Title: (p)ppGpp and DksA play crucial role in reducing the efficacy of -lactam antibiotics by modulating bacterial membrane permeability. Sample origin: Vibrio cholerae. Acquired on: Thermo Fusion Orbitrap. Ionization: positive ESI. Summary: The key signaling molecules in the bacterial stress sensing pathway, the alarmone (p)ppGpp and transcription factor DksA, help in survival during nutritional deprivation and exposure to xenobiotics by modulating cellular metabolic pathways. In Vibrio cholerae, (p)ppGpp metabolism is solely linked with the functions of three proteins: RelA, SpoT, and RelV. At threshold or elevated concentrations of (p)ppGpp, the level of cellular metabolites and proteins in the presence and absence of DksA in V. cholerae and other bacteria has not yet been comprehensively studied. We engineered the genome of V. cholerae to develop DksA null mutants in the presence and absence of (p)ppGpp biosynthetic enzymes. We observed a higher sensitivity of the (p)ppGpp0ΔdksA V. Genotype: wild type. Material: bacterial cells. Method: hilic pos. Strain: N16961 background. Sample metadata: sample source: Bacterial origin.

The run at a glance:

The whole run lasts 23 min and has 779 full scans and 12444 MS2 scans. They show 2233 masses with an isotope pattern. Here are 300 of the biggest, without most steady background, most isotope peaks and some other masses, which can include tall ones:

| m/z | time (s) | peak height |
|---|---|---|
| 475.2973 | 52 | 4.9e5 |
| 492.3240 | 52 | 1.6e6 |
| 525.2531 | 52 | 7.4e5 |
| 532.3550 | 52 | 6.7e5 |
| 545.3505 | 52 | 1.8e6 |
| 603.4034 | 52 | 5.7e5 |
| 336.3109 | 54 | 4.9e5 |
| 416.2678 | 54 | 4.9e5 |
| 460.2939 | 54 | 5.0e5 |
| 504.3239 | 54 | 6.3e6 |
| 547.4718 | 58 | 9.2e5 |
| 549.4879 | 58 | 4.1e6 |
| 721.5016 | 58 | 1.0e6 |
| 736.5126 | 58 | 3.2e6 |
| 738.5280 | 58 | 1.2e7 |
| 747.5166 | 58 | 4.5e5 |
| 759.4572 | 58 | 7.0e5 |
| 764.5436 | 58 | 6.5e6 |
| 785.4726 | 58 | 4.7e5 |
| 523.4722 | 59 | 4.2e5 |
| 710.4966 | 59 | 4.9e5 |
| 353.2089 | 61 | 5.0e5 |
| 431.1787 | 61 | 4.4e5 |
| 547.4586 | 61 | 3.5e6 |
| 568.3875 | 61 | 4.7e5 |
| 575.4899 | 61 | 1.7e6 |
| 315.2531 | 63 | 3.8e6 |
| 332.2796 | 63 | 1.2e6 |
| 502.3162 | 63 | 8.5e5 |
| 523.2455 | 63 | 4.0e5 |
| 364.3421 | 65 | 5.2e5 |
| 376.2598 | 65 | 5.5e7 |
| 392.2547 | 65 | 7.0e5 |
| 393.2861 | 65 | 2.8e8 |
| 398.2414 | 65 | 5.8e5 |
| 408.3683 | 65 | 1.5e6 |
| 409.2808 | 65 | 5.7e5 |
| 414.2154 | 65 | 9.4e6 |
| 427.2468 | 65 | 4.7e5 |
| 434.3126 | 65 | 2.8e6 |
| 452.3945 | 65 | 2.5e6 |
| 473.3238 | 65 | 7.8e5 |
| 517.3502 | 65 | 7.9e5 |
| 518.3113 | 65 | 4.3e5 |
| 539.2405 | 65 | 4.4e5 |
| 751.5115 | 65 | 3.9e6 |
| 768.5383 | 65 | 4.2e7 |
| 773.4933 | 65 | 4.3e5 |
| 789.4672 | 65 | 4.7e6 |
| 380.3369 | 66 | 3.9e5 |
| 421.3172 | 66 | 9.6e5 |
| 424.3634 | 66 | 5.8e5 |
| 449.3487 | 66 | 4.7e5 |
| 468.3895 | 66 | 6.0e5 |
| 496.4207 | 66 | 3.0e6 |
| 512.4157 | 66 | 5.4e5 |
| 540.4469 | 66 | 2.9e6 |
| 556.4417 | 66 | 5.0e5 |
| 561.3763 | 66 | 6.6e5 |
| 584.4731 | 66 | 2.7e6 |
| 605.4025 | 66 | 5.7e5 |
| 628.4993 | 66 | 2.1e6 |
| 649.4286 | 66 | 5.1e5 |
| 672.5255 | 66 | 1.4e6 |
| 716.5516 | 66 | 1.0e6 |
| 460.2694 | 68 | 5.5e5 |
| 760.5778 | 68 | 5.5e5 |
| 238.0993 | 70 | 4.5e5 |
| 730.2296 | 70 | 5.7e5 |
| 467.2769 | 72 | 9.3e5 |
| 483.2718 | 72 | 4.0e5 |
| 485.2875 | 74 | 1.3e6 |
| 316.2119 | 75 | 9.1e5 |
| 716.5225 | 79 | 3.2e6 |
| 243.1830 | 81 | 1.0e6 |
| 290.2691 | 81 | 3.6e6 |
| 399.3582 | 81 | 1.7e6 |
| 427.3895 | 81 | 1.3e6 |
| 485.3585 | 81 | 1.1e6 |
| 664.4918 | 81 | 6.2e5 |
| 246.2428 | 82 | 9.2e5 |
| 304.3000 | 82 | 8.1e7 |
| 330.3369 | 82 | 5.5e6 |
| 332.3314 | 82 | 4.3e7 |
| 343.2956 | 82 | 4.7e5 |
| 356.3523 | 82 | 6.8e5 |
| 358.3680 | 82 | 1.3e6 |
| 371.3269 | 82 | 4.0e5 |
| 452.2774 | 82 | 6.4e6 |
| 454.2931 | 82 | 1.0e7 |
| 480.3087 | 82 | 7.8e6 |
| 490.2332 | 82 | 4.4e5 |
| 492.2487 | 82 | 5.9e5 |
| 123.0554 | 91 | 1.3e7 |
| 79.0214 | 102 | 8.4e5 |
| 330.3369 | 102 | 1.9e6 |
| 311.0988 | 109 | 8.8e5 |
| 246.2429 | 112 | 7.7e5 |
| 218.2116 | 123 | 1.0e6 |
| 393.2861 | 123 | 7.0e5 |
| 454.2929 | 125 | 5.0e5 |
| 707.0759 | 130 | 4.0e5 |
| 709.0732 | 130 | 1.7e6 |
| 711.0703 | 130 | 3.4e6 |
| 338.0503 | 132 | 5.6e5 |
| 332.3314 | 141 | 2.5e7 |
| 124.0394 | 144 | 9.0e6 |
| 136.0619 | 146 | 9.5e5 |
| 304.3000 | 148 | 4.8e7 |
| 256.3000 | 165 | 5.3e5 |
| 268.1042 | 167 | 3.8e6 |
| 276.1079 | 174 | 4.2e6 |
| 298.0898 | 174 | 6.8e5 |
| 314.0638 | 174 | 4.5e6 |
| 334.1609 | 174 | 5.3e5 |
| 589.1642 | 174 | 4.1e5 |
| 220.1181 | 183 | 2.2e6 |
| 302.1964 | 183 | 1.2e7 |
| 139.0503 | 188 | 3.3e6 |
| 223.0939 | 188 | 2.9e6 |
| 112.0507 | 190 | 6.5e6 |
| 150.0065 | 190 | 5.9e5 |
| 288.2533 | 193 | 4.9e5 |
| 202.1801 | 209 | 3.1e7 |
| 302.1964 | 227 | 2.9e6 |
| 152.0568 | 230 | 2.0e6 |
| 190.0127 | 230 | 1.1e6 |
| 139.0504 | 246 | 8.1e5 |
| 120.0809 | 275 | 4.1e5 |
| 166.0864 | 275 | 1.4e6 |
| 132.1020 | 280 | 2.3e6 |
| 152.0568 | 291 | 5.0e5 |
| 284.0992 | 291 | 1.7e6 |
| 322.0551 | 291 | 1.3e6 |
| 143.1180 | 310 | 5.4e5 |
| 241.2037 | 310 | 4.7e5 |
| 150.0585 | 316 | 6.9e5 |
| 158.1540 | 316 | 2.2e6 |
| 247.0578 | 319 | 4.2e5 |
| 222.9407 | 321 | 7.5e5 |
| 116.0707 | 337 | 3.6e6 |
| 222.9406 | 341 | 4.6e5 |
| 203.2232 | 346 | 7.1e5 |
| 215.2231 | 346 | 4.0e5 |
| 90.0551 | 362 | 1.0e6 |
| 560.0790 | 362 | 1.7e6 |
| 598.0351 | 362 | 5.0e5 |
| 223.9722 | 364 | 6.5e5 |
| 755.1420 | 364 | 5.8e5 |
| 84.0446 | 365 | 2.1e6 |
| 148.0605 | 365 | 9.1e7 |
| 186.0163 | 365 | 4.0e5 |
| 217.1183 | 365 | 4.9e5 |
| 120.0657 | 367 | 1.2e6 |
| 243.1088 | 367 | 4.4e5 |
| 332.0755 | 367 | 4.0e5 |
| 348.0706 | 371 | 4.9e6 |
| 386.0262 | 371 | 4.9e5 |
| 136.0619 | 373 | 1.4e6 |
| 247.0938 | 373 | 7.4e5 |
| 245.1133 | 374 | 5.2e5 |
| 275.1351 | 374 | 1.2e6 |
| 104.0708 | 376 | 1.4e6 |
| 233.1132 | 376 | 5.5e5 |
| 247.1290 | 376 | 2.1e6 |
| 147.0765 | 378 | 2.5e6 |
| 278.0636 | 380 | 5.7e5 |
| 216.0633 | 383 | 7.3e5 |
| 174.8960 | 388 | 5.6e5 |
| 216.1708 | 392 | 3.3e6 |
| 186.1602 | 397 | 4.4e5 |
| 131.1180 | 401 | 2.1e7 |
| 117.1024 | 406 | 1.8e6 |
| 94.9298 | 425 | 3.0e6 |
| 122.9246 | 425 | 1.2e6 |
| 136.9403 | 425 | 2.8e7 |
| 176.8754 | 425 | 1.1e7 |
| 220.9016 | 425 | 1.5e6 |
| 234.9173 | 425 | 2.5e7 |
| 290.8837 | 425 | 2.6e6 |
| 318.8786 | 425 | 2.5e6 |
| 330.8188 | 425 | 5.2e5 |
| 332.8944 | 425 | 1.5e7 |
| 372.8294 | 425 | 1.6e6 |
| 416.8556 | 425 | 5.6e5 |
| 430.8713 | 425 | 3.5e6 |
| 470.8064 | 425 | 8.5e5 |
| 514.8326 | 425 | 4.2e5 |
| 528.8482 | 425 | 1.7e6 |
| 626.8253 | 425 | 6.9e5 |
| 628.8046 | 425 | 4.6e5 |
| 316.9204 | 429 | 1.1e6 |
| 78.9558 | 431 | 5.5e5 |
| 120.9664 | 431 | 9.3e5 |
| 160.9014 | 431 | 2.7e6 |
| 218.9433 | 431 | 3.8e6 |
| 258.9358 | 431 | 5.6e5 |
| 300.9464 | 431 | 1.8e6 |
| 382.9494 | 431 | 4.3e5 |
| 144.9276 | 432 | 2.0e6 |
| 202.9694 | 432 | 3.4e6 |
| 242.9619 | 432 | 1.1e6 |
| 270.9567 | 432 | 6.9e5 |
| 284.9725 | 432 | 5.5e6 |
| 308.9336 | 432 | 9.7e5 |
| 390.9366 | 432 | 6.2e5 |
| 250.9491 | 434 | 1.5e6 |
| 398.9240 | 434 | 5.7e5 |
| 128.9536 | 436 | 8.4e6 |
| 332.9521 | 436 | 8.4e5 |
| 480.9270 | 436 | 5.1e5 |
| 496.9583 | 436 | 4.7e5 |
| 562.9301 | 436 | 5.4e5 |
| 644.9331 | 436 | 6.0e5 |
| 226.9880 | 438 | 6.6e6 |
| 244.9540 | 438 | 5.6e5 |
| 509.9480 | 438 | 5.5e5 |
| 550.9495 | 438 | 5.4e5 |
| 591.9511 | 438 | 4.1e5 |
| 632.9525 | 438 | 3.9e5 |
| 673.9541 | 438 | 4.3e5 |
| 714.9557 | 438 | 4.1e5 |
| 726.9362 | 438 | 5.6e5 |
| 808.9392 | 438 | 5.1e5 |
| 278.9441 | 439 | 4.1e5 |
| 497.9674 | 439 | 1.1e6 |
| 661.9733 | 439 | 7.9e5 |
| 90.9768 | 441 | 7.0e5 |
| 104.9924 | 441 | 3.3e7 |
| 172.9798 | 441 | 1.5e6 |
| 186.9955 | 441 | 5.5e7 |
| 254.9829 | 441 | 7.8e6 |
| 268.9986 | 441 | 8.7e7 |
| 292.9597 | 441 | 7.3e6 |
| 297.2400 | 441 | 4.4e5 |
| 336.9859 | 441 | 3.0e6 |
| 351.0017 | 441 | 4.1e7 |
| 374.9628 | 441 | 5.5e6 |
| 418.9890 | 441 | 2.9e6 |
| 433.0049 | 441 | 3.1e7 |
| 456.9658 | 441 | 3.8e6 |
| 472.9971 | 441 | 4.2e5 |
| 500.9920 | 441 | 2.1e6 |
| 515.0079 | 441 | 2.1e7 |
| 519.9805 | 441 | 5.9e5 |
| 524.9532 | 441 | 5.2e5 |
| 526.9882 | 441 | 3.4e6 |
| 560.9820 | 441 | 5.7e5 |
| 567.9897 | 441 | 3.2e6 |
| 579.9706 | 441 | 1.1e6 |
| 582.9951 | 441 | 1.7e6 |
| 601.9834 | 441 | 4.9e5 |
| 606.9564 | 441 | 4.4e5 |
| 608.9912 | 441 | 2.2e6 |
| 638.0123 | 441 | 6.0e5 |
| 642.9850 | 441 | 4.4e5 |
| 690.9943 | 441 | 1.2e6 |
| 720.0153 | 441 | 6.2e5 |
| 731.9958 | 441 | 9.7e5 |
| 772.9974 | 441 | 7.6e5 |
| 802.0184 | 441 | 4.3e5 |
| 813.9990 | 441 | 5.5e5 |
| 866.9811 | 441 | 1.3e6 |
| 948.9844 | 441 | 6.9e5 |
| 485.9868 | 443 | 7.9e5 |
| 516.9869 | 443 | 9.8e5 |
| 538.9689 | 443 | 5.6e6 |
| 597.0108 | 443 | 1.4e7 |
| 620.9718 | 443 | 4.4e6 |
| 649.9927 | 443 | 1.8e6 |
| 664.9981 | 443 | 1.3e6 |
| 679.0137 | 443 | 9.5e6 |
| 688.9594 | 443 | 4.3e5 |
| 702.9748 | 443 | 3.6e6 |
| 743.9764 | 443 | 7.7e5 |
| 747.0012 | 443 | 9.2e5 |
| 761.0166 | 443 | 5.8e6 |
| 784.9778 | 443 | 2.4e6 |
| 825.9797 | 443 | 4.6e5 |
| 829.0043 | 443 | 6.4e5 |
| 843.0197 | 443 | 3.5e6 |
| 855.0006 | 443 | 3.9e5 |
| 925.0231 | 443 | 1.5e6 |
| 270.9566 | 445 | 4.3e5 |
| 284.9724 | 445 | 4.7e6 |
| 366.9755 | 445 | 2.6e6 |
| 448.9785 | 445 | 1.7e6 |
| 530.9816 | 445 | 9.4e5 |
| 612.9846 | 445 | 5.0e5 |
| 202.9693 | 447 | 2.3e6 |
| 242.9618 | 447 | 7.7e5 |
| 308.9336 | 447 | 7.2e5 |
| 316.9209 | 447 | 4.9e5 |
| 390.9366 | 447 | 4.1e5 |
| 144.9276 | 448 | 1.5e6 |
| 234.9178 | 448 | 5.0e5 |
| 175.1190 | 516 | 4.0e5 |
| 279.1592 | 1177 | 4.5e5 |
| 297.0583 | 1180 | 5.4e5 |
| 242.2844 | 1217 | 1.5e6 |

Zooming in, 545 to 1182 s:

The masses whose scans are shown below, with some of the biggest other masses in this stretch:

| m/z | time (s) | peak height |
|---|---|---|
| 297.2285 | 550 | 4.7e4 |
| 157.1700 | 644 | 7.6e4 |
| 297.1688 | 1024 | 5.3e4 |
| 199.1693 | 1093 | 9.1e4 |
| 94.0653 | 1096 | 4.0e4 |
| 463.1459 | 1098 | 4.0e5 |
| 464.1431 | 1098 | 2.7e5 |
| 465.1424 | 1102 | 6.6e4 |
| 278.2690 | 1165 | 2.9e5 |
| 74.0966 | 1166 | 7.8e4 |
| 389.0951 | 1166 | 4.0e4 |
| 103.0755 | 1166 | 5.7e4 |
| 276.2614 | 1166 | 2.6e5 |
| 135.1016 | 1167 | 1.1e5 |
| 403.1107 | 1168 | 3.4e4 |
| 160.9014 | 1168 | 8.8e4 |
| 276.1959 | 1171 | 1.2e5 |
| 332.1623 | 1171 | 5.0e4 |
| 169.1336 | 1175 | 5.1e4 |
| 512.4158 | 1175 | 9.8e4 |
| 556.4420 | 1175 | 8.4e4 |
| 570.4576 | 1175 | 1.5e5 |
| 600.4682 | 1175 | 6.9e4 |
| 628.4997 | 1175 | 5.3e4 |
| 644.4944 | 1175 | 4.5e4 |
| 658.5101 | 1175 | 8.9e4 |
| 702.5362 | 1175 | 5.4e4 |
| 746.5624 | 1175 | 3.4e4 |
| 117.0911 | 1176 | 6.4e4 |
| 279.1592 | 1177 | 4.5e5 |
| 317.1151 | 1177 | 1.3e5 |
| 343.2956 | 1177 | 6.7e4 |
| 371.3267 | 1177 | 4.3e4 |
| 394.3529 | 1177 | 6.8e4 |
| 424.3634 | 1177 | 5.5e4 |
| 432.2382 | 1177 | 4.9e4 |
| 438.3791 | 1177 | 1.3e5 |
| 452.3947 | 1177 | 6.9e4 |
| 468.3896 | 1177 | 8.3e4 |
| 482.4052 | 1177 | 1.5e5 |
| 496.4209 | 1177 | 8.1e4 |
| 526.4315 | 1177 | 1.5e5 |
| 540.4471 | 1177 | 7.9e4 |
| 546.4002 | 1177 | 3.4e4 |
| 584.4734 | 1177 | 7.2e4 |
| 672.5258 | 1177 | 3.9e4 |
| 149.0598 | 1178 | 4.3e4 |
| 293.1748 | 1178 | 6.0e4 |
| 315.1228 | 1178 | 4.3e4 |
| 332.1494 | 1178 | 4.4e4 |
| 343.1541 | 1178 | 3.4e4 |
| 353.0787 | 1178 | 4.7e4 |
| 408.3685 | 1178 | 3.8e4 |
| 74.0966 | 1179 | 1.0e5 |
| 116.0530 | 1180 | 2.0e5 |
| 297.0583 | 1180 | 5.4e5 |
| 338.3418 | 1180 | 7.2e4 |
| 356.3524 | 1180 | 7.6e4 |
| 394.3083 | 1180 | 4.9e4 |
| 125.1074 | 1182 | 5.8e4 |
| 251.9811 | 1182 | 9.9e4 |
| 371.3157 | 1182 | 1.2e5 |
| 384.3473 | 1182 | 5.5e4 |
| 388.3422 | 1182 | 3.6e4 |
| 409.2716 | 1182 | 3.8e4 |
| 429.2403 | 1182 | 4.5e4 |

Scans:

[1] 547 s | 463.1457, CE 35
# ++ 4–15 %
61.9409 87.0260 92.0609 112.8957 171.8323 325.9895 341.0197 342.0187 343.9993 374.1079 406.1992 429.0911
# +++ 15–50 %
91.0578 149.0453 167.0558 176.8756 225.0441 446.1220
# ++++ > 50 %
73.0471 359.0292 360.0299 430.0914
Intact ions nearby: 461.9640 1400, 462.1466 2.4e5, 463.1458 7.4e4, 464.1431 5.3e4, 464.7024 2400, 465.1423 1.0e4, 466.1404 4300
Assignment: Reads as siloxane background ion.

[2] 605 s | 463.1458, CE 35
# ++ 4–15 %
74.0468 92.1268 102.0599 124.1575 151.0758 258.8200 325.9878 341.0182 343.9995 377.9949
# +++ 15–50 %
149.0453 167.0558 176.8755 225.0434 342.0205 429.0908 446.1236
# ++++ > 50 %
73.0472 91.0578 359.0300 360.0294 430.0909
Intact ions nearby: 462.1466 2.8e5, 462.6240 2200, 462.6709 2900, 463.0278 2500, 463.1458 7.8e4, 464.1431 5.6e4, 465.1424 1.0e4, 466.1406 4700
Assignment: Reads as siloxane background ion.

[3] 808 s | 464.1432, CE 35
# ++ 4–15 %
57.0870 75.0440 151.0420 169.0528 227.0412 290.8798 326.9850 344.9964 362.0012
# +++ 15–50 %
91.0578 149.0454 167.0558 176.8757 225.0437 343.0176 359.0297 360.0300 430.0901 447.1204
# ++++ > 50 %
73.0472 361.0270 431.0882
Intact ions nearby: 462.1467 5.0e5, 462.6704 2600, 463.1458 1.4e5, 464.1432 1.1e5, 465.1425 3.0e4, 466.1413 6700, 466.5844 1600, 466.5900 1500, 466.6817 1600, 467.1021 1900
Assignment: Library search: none. No confident formula. Fragments with one fitting formula: 149.0454 C5H9O5+, 75.0440 C3H7O2+.

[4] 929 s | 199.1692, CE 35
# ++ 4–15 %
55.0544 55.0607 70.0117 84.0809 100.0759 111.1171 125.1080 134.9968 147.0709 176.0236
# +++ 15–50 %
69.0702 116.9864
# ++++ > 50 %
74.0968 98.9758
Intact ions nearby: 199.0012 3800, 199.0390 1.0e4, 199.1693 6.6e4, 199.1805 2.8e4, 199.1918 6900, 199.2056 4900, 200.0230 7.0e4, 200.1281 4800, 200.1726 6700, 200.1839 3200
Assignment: Tentative composition C12H23O2+. Some main peaks are unassigned, so the spectrum may be mixed.

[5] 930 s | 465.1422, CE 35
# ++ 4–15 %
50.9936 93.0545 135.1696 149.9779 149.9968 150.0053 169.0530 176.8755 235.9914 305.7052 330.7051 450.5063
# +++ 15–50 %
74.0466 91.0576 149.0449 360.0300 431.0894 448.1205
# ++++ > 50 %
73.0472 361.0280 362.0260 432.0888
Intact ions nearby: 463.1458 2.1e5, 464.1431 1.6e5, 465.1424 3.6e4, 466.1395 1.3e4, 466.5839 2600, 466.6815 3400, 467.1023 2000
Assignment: Reads as metal adduct ion.

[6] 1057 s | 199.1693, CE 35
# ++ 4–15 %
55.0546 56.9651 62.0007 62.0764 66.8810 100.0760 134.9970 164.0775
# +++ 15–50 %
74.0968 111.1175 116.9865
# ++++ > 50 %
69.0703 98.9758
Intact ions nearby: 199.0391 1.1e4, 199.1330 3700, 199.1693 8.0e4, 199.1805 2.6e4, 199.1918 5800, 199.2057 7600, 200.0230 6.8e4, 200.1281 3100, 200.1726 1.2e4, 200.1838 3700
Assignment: Tentative composition C12H23O2+. Some main peaks are unassigned, so the spectrum may be mixed.

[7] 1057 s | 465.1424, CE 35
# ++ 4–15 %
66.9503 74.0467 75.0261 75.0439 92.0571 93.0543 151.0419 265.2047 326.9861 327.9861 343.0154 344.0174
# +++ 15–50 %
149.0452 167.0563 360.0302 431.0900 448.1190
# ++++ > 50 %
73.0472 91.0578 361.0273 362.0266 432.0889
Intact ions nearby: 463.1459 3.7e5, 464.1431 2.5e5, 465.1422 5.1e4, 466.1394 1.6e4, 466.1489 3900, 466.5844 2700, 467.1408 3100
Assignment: Reads as metal adduct ion.

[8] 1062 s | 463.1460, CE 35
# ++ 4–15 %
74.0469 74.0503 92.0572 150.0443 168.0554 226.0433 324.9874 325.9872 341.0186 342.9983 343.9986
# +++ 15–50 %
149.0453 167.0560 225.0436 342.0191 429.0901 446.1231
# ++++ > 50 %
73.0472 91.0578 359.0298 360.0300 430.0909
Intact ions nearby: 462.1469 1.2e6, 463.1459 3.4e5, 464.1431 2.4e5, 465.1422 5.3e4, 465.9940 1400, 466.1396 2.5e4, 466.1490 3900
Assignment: Reads as siloxane background ion.

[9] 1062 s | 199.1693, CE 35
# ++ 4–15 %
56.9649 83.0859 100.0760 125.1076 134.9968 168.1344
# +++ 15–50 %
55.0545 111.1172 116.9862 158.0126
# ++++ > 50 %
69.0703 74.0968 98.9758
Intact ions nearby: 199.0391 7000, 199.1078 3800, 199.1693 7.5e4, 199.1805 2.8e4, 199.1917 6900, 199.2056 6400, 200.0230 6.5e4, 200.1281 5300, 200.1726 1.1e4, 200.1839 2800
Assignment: Tentative composition C12H23O2+. Some main peaks are unassigned, so the spectrum may be mixed.

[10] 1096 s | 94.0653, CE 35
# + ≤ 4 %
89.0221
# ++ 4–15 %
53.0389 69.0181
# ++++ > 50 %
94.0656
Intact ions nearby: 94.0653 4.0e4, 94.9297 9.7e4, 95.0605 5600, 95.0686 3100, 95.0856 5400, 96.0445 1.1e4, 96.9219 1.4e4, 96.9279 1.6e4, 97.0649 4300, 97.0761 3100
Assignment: Composition C6H8N+; not identified further.

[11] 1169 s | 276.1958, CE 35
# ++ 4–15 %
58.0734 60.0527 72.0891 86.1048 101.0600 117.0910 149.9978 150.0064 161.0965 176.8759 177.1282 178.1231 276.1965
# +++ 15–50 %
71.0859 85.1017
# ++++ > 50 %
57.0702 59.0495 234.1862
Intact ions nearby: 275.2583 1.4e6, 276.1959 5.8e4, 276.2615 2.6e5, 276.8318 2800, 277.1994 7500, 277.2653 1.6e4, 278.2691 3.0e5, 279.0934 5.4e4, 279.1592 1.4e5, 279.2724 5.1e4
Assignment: Likely formula C17H25NO2 ([M+H]+, ion C17H26NO2+). The spectrum may be mixed.

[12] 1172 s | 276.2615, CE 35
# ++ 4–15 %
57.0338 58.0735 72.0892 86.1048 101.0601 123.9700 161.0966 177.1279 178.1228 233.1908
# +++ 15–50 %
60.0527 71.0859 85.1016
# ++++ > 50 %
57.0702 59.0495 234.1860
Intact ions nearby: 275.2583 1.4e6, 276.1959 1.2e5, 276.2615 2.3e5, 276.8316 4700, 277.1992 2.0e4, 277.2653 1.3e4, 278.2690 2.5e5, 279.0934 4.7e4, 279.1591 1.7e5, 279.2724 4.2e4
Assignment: Likely formula C16H34O3 ([M+H]+, ion C16H35O3+). The selected precursor is its M+1 isotope peak.

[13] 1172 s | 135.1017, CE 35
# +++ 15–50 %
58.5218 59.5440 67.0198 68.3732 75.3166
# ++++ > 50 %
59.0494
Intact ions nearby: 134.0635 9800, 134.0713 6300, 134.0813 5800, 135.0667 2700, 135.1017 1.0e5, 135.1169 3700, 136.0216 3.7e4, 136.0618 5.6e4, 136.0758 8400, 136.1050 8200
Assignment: Composition C6H15O3+; not identified further. This scan alone may not settle the call.

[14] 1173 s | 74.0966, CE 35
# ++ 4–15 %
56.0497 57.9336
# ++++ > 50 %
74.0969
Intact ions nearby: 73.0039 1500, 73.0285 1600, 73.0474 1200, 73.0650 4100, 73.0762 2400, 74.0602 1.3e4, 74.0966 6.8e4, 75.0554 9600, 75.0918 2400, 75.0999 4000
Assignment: Tentative composition C4H12N+. This scan alone may not settle the call.

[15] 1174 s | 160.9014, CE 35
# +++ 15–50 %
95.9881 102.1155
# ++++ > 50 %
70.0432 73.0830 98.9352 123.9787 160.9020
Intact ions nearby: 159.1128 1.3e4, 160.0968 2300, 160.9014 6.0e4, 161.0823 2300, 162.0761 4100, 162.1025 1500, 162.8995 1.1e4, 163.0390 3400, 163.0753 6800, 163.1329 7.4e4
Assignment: Reads as inorganic or metal-containing ion. This scan alone may not settle the call.

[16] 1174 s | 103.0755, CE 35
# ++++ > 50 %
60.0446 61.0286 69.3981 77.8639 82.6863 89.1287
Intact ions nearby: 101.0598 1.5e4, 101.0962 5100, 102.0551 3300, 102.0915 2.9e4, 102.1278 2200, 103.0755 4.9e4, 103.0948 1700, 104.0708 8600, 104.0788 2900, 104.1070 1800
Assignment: Composition C5H11O2+; not identified further. Possibly formed in the source. Some main peaks are unassigned, so the spectrum may be mixed.

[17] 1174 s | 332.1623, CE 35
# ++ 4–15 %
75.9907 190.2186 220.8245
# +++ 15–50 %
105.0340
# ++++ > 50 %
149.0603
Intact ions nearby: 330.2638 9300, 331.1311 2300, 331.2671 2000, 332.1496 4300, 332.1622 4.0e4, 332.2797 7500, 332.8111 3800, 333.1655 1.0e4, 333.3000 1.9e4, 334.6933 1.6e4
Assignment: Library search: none. Candidate ion formulas, none certain: C15H27NO5P+, score 0.40.

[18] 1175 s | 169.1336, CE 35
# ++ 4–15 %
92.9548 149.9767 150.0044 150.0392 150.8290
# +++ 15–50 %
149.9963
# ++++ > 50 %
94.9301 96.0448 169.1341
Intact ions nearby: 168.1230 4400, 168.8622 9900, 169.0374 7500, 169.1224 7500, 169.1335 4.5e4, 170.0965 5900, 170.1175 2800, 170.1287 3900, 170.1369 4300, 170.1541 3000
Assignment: Tentative composition C9H17N2O+.

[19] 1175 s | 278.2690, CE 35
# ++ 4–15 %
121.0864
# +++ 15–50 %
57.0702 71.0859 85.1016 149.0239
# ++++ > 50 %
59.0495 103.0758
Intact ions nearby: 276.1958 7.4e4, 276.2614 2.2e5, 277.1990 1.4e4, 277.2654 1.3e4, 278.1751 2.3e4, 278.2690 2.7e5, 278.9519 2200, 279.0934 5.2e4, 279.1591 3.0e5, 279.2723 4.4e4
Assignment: Tentatively 1-[2-(2-methoxyethoxy)ethoxy]decane, CCCCCCCCCCOCCOCCOC or a related isomer (C15H32O3, [M+NH4]+). Likely class: Organooxygen compounds.

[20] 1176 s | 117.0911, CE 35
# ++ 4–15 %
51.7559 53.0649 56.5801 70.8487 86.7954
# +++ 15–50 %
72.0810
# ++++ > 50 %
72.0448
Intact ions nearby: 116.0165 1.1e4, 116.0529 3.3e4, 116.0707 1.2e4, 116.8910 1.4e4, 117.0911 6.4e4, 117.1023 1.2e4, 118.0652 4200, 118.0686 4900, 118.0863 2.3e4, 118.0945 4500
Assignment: Likely formula C6H12O2 ([M+H]+, ion C6H13O2+). Some main peaks are unassigned, so the spectrum may be mixed.

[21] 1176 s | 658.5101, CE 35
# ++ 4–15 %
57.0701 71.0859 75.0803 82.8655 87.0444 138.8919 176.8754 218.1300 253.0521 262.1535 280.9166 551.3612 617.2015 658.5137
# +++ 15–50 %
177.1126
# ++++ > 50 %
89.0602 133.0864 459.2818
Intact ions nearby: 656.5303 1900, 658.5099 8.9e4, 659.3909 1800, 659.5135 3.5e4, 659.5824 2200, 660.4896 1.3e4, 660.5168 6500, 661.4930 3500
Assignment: Likely formula C33H68O11 ([M+NH4]+, ion C33H72NO11+). Likely class: Organooxygen compounds.
Candidates for C33H68O11 [M+NH4]+, with the chance of each:
- C13-Alcohol-10-ethoxylate, CCCCCCCCCCCCCOCCOCCOCCOCCOCCOCCOCCOCCOCCOCCO, p=0.23
- CCCCCCCCCCCC(C)OCCOCCOCCOCCOCCOCCOCCOCCOCCOCCO, p=0.20
- CC(C)CCCCCCCCCCOCCOCCOCCOCCOCCOCCOCCOCCOCCOCCO, p=0.05
- not listed, p=0.52

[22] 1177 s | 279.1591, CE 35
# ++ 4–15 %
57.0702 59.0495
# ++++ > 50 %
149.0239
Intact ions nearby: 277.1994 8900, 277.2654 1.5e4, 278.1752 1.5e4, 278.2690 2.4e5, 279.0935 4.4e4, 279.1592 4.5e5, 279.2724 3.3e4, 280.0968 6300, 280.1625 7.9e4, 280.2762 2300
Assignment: Tentatively Dibutyl phthalate, CCCCOC(=O)c1ccccc1C(=O)OCCCC or a related isomer (C16H22O4, [M+H]+). Likely class: Benzene and substituted derivatives.

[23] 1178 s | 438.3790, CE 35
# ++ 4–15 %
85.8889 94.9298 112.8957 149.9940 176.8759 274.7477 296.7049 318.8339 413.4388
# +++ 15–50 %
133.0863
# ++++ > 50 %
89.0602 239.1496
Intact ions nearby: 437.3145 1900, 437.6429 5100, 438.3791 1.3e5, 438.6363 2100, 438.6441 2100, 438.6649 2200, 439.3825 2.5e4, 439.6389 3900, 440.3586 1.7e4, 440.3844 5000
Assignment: Likely formula C23H48O6 ([M+NH4]+, ion C23H52NO6+). Likely class: Organooxygen compounds.
Candidates for C23H48O6 [M+NH4]+, with the chance of each:
- 2-[2-[2-[2-(2-tridecoxyethoxy)ethoxy]ethoxy]ethoxy]ethanol, CCCCCCCCCCCCCOCCOCCOCCOCCOCCO, p=0.15
- CCCCCCCCCCCC(C)OCCOCCOCCOCCOCCO (in silico), p=0.05
- not listed, p=0.80

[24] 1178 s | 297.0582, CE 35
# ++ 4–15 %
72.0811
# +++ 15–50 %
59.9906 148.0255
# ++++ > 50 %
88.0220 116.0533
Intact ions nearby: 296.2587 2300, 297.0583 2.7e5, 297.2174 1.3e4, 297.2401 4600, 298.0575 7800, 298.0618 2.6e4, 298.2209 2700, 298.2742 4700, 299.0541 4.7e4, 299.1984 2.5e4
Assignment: Tentative composition C9H17N2O5S2+. Likely class: Organonitrogen compounds.

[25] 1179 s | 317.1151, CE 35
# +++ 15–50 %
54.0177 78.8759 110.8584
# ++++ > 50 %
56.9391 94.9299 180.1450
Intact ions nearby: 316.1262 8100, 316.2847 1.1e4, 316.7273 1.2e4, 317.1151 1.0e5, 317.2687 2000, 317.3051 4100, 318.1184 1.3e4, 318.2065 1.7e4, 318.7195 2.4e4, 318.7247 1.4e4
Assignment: Elutes with scan 22, and the two masses fit one molecule, C16H22O4, as [M+H]+ there and [M+K]+ here. The ion is then C16H22KO4+.

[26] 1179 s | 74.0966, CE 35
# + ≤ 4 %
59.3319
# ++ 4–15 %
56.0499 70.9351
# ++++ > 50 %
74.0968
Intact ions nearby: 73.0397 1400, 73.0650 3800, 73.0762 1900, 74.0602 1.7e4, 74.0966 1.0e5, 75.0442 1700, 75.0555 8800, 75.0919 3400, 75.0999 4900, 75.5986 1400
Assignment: Tentative composition C4H12N+. This scan alone may not settle the call.

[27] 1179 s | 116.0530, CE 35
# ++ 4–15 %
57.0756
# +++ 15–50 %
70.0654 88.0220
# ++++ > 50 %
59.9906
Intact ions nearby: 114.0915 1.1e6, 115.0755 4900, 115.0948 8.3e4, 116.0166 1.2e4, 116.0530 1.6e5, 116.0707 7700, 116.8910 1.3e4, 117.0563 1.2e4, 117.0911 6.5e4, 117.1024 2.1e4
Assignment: Elutes with scan 24, whose fragments include this mass, so it may be a piece broken off in the ion source. From this scan alone: Likely formula C5H9NS ([M+H]+, ion C5H10NS+).
Candidates for C5H9NS [M+H]+, with the chance of each:
- Butyl isothiocyanate, CCCCN=C=S, p=0.23
- 2-isothiocyanatobutane, CCC(C)N=C=S, p=0.07
- Isobutyl isothiocyanate, CC(C)CN=C=S, p=0.04
- not listed, p=0.66

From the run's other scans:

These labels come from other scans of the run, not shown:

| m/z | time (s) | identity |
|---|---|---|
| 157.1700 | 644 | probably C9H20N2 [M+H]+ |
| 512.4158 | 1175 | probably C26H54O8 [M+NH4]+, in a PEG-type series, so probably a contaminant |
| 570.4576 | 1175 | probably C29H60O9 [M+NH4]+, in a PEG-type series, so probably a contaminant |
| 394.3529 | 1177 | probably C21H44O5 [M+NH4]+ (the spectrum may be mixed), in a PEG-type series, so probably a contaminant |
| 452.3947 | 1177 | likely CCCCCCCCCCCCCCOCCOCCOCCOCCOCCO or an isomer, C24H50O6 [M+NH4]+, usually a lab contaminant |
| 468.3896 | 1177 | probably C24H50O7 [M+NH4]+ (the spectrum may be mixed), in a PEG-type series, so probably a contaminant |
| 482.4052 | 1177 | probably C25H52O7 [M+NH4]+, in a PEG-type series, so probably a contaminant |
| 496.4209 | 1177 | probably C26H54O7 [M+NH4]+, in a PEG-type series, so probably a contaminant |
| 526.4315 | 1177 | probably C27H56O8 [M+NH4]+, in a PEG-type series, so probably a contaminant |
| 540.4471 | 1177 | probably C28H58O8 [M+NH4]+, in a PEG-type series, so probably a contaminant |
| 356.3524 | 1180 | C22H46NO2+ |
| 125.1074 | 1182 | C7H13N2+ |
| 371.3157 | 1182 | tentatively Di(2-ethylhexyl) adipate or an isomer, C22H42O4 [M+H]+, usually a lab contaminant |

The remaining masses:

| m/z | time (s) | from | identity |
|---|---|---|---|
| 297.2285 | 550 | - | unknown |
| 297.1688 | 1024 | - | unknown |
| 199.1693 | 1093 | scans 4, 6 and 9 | tentatively C12H23O2+ (the spectrum may be mixed) |
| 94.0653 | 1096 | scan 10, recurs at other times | probably C6H8N+ (perhaps background, or a peak's tail) |
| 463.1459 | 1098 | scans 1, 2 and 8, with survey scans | probably an isotope peak of 462.1469 |
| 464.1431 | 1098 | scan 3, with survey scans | probably an isotope peak of 462.1469 |
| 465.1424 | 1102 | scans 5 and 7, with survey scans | probably an isotope peak of 462.1469 |
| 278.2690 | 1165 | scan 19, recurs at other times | tentatively 1-[2-(2-methoxyethoxy)ethoxy]decane or an isomer, C15H32O3 [M+NH4]+, usually a lab contaminant (perhaps background, or a peak's tail) |
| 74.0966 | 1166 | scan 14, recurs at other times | tentatively C4H12N+ (perhaps background, or a peak's tail) |
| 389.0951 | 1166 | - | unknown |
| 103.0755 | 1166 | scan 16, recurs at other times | probably C5H11O2+ (the spectrum may be mixed) (perhaps background, or a peak's tail) |
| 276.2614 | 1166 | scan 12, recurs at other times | perhaps an isotope peak of C16H35O3+ (perhaps background, or a peak's tail) |
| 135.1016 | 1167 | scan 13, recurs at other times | probably C6H15O3+ (perhaps background, or a peak's tail) |
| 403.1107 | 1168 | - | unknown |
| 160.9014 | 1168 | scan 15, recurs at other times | probably an inorganic or metal-containing ion (perhaps background, or a peak's tail) |
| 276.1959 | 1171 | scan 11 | probably C17H25NO2 [M+H]+ (the spectrum may be mixed) |
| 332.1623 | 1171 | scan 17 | unknown |
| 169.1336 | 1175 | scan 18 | tentatively C9H17N2O+ |
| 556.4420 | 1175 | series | likely a PEG-type polymer or detergent, one of a series with steps of C2H4O |
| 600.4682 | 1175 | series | likely a PEG-type polymer or detergent, one of a series with steps of C2H4O |
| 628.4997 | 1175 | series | likely a PEG-type polymer or detergent, one of a series with steps of C2H4O |
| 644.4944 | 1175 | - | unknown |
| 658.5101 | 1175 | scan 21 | probably C33H68O11 [M+NH4]+ |
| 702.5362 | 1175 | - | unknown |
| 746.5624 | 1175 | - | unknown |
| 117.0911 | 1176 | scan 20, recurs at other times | probably C6H12O2 [M+H]+ (the spectrum may be mixed) (perhaps background, or a peak's tail) |
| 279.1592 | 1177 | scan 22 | tentatively Dibutyl phthalate or an isomer, C16H22O4 [M+H]+, usually a lab contaminant |
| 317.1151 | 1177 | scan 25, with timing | probably [M+K]+ of the molecule that gives 279.1592 (tentatively Dibutyl phthalate or an isomer), usually a lab contaminant |
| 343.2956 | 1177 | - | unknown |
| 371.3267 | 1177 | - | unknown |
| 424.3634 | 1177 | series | likely a PEG-type polymer or detergent, one of a series with steps of C2H4O |
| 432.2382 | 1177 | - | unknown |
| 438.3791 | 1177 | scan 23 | probably C23H48O6 [M+NH4]+, in a PEG-type series, so probably a contaminant |
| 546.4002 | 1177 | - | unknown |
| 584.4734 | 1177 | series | likely a PEG-type polymer or detergent, one of a series with steps of C2H4O |
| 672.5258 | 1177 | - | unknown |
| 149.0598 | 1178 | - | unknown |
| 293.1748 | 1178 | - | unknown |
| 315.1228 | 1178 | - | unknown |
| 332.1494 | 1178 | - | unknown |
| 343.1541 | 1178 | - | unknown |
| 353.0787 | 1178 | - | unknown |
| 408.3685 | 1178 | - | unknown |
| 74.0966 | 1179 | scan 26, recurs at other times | tentatively C4H12N+ (perhaps background, or a peak's tail) |
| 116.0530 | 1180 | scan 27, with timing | C5H10NS+, probably an in-source fragment of the molecule that gives 297.0583 (tentatively C9H17N2O5S2+) |
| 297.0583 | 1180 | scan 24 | tentatively C9H17N2O5S2+ |
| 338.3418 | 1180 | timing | probably [M+H-H2O]+ of the molecule that gives 356.3524 (C22H45NO2) |
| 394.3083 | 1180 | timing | probably [M+K]+ of the molecule that gives 356.3524 (C22H45NO2) |
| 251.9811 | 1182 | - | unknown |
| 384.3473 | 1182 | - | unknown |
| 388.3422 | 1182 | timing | probably [M+NH4]+ of the molecule that gives 371.3157 (tentatively Di(2-ethylhexyl) adipate or an isomer), usually a lab contaminant |
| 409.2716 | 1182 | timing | probably [M+K]+ of the molecule that gives 371.3157 (tentatively Di(2-ethylhexyl) adipate or an isomer), usually a lab contaminant |
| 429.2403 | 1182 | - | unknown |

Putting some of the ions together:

- At 1177 s, 2 masses probably come from one molecule, tentatively Dibutyl phthalate or an isomer (C16H22O4), usually a lab contaminant: 279.1592 [M+H]+ and 317.1151 [M+K]+.
- At 1180 s, 3 masses probably come from one molecule, C22H45NO2: 356.3524 [M+H]+, 394.3083 [M+K]+ and 338.3418 [M+H-H2O]+.
- At 1182 s, 3 masses probably come from one molecule, tentatively Di(2-ethylhexyl) adipate or an isomer (C22H42O4), usually a lab contaminant: 371.3157 [M+H]+, 388.3422 [M+NH4]+ and 409.2716 [M+K]+.